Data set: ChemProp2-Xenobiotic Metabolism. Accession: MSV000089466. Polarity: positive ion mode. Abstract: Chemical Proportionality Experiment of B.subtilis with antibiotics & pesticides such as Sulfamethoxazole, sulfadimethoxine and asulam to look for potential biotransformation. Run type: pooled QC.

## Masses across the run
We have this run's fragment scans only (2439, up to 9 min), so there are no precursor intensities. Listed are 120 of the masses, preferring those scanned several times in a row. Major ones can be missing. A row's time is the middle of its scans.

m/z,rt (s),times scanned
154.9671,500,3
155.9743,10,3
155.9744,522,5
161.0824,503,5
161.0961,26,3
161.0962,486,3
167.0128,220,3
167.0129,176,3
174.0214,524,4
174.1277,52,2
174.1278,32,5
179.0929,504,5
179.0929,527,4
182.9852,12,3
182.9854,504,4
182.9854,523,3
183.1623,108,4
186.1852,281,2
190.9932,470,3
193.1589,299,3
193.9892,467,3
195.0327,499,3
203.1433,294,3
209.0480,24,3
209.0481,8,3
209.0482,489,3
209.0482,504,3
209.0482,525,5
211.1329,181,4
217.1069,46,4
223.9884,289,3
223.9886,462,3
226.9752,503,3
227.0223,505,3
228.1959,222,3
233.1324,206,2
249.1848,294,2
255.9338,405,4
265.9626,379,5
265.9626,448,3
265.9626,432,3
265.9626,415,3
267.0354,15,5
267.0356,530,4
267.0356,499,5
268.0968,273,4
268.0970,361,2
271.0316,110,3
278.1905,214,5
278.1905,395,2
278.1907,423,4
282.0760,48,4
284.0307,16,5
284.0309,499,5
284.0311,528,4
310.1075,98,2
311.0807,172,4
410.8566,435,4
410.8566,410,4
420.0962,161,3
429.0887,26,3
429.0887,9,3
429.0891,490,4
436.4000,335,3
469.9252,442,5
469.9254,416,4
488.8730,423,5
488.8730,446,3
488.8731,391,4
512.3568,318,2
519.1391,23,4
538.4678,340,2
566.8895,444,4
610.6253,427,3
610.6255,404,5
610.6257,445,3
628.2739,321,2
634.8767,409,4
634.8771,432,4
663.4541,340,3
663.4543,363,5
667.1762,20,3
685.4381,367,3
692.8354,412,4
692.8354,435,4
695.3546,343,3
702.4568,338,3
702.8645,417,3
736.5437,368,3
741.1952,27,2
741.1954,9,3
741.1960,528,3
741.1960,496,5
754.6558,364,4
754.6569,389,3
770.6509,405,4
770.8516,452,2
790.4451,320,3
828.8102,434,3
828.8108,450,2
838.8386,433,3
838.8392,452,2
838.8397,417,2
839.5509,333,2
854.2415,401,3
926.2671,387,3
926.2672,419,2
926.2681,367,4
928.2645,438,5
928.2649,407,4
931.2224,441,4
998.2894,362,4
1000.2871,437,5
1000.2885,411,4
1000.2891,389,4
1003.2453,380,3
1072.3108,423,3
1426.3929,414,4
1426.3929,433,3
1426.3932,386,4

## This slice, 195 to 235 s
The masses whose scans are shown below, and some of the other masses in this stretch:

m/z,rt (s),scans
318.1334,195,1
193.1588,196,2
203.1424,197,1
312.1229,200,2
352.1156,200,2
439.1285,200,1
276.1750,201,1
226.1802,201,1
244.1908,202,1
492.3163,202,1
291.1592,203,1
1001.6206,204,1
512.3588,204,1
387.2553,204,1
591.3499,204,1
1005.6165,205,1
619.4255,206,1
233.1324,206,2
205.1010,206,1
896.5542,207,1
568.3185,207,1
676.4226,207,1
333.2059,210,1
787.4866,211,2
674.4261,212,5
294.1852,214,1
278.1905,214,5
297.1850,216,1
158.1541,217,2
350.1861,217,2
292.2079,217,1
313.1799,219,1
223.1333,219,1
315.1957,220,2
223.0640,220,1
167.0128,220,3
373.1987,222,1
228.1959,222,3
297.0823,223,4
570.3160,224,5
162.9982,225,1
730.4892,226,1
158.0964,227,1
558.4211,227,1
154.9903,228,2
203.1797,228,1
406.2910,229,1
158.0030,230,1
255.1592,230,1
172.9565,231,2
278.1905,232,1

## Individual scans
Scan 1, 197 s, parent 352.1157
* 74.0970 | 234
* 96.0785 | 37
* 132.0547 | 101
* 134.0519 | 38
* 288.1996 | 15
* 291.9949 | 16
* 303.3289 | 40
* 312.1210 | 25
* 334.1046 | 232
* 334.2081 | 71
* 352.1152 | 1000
Candidate ion formulas, none certain: C18H19NNaO5+ 0.75. If right, neutral C18H19NO5, [M+Na]+. Assuming C18H19NNaO5+: fragments: 334.1046 C18H17NNaO4+, 96.0785 C4H11NNa+, 74.0970 C4H12N+. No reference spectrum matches.

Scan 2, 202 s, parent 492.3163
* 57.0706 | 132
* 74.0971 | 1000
Low-mass fragments fit 74.0971 C4H12N+, 57.0706 C4H9+. Candidate ion formulas, none certain: C24H46NO9+ 0.46. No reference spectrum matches.

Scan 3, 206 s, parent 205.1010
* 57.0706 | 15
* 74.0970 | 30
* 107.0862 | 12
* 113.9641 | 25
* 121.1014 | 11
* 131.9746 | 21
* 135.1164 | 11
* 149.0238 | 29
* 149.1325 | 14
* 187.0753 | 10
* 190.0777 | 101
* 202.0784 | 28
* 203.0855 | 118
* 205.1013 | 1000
Best ion formula, uncertain: C16H13+. Possibly formed in the source.

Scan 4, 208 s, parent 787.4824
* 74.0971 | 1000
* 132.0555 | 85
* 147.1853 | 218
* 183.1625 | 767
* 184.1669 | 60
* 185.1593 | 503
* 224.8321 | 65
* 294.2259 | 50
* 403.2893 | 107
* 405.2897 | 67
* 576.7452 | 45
Low-mass fragments fit 132.0555 C7H6N3+, 74.0971 C4H12N+. No confident formula. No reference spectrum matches.

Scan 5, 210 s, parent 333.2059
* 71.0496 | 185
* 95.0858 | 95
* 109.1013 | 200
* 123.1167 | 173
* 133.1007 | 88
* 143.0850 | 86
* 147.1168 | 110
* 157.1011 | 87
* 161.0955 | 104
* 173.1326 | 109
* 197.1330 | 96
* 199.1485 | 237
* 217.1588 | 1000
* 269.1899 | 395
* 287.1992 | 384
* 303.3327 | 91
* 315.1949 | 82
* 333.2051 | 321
C20H29O4+; most likely C20H28O4 as [M+H]+. No structure assigned. Estimated probability 0.79.
Fragment ions: 71.0496 C4H7O+; 95.0858 C7H11+; 109.1013 C8H13+; 123.1167 C9H15+; 133.1007 C10H13+; 143.0850 C11H11+; 147.1168 C11H15+; 157.1011 C12H13+; 173.1326 C13H17+; 197.1330 C15H17+; 199.1485 C15H19+; 217.1588 C15H21O+; 269.1899 C19H25O+; 333.2051 C20H29O4+ precursor

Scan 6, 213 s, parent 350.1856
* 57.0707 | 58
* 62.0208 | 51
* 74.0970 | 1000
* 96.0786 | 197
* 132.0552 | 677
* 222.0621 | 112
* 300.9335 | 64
Low-mass fragments fit 74.0970 C4H12N+, 57.0707 C4H9+. No confident formula. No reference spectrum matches.

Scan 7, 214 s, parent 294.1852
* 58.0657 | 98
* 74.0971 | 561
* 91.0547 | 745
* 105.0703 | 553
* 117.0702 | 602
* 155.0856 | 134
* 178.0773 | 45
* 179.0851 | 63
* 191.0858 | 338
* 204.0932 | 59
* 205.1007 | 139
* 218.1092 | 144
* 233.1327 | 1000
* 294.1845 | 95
Likely Amitriptylinoxide, C[N+](C)([O-])CCC=C1c2ccccc2CCc2ccccc21 (C20H23NO, [M+H]+). Estimated probability 0.81. Class: Dibenzocycloheptenes.
Fragment ions: 58.0657 C3H8N+ dimethyliminium; 74.0971 C4H12N+; 91.0547 C7H7+ benzyl/tropylium; 105.0703 C8H9+; 117.0702 C9H9+; 155.0856 C12H11+; 179.0851 C14H11+; 191.0858 C15H11+; 218.1092 C17H14+•; 233.1327 C18H17+; 294.1845 C20H24NO+ precursor
Candidates for C20H23NO [M+H]+, with the chance of each: 81% Amitriptylinoxide, C[N+](C)([O-])CCC=C1c2ccccc2CCc2ccccc21; 19% other

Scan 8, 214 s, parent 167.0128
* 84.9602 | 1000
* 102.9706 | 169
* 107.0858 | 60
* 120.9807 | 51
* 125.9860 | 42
Likely inorganic or metal-containing ion. This scan alone may not settle the call. Estimated probability 0.78.

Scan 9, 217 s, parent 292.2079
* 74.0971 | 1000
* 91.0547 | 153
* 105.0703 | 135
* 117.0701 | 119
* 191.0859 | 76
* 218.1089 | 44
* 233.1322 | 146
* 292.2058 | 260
C21H26N+; most likely C21H25N as [M+H]+. No structure assigned. Estimated probability 0.74. Class: Dibenzocycloheptenes.
Fragment ions: 74.0971 C4H12N+; 91.0547 C7H7+; 105.0703 C8H9+; 117.0701 C9H9+; 191.0859 C15H11+; 233.1322 C18H17+; 292.2058 C21H26N+ precursor
Candidates for C21H25N [M+H]+, with the chance of each: 21% CCN(C)CCC=C1c2ccccc2CCc2ccccc21; 16% CC(C)NCCC=C1c2ccccc2CCc2ccccc21; 63% other

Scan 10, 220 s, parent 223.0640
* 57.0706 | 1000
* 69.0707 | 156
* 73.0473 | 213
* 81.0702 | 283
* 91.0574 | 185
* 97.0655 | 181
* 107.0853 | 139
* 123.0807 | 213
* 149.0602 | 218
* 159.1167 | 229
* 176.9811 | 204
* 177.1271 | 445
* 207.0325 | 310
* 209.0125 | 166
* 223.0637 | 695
Low-mass fragments fit 107.0853 C8H11+, 97.0655 C6H9O+, 81.0702 C6H9+, 69.0707 C5H9+, 57.0706 C4H9+. No confident formula. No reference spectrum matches.

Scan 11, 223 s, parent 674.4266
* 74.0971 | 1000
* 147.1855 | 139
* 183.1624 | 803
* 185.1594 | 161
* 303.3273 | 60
Low-mass fragments fit 74.0971 C4H12N+. Candidate ion formulas, none certain: C38H60NO9+ 0.45. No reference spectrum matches.

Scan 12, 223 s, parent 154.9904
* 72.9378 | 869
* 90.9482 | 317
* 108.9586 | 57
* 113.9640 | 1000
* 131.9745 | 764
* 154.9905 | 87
Likely inorganic or metal-containing ion. Estimated probability 0.80.

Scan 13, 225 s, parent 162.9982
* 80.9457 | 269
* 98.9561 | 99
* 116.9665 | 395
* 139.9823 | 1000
Likely inorganic or metal-containing ion. Estimated probability 0.80.

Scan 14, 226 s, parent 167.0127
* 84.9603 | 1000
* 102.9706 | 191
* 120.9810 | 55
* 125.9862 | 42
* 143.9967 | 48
Likely inorganic or metal-containing ion. Estimated probability 0.80.

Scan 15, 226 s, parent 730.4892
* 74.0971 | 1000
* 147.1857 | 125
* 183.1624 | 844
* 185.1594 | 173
Low-mass fragments fit 74.0971 C4H12N+. Candidate ion formulas, none certain: C42H68NO9+ 0.49. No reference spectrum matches.

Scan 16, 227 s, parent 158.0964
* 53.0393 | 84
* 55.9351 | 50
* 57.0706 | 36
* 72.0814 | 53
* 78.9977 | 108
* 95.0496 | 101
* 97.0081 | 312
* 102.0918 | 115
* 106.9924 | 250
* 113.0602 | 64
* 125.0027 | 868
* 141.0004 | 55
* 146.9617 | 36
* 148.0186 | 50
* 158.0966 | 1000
Best ion formula, uncertain: C11H12N+. Possibly formed in the source. Some main peaks are unassigned, so the spectrum may be mixed.

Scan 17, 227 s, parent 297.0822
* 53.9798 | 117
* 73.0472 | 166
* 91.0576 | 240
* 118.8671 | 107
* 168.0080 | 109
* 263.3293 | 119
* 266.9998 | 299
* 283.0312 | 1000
Probably not a sample metabolite as such: iron adduct ion, FeC10H25O4S+. Estimated probability 0.68.

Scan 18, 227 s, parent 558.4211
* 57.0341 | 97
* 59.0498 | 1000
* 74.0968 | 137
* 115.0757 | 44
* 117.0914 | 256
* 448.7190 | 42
Likely PPG (9), CC(O)COC(C)COC(C)COC(C)COC(C)COC(C)COC(C)COC(C)COC(C)CO (C27H56O10, [M+NH4]+). Estimated probability 0.85. Class: Organooxygen compounds.
Fragment ions: 57.0341 C3H5O+; 59.0498 C3H7O+; 115.0757 C6H11O2+; 117.0914 C6H13O2+
Candidates for C27H56O10 [M+NH4]+, with the chance of each: 85% PPG (9), CC(O)COC(C)COC(C)COC(C)COC(C)COC(C)COC(C)COC(C)COC(C)CO; 15% other

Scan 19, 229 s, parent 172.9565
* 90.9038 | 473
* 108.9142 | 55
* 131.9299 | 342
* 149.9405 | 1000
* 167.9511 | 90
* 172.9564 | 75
Likely inorganic or metal-containing ion. Estimated probability 0.80.

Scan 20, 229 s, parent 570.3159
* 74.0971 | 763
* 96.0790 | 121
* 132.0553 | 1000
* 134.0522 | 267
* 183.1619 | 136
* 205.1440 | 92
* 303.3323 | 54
Low-mass fragments fit 74.0971 C4H12N+. Candidate ion formulas, none certain: C27H50NNaO8P+ 0.19. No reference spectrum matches.

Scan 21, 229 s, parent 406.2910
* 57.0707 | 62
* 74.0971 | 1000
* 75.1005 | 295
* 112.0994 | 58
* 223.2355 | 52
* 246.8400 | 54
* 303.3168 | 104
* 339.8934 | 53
Low-mass fragments fit 74.0971 C4H12N+, 57.0707 C4H9+. No confident formula. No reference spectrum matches.

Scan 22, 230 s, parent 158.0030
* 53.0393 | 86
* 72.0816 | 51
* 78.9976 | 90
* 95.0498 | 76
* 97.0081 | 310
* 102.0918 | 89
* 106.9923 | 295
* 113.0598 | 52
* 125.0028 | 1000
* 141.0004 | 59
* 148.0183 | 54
Low-mass fragments fit 53.0393 C4H5+. No confident formula. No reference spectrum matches.

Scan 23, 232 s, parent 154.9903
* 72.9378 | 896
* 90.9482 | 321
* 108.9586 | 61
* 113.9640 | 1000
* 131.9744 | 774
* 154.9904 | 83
Likely inorganic or metal-containing ion. Estimated probability 0.80.

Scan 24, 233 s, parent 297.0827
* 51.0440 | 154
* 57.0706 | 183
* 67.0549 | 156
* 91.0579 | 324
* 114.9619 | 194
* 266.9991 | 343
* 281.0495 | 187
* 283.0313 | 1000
Probably not a sample metabolite as such: iron adduct ion, FeC10H25O4S+. Estimated probability 0.68.

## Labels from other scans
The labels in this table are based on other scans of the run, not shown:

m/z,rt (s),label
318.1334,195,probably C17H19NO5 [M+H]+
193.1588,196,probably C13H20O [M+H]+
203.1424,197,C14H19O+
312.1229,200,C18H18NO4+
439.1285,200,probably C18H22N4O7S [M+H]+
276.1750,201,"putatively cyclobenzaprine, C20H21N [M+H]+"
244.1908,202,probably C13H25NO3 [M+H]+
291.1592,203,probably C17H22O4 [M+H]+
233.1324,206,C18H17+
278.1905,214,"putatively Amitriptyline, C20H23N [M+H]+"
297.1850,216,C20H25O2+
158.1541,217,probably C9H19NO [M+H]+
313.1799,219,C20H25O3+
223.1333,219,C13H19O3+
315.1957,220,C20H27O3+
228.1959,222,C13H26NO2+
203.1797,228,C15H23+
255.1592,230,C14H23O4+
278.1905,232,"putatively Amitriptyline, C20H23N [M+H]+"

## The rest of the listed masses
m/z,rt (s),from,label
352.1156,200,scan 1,unassigned
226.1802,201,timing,probably [M+H-H2O]+ of the molecule that gives 244.1908 (C13H25NO3)
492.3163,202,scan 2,unassigned
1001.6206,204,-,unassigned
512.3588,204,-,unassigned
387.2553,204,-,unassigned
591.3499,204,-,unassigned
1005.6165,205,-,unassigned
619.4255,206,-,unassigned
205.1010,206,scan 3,tentatively C16H13+
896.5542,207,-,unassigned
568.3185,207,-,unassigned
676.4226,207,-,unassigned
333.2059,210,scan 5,probably C20H28O4 [M+H]+
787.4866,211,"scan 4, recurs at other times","unassigned (perhaps background, or a peak's tail)"
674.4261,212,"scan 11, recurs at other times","unassigned (perhaps background, or a peak's tail)"
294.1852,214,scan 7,"likely Amitriptylinoxide, C20H23NO [M+H]+"
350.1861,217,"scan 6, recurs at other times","unassigned (perhaps background, or a peak's tail)"
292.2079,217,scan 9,probably C21H25N [M+H]+
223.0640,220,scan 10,unassigned
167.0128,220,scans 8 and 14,probably an inorganic or metal-containing ion
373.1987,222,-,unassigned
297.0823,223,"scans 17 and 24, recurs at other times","probably an iron adduct ion (perhaps background, or a peak's tail)"
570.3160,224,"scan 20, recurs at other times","unassigned (perhaps background, or a peak's tail)"
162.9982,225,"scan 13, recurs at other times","probably an inorganic or metal-containing ion (perhaps background, or a peak's tail)"
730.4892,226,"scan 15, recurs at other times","unassigned (perhaps background, or a peak's tail)"
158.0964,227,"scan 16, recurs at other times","tentatively C11H12N+ (the spectrum may be mixed) (perhaps background, or a peak's tail)"
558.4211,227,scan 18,"likely PPG (9), C27H56O10 [M+NH4]+, usually a lab contaminant"
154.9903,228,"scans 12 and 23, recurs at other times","probably an inorganic or metal-containing ion (perhaps background, or a peak's tail)"
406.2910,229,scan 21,unassigned
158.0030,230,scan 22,unassigned
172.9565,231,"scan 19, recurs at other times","probably an inorganic or metal-containing ion (perhaps background, or a peak's tail)"

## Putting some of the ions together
- At 202 s, 2 masses probably come from one molecule, C13H25NO3: 244.1908 [M+H]+ and 226.1802 [M+H-H2O]+.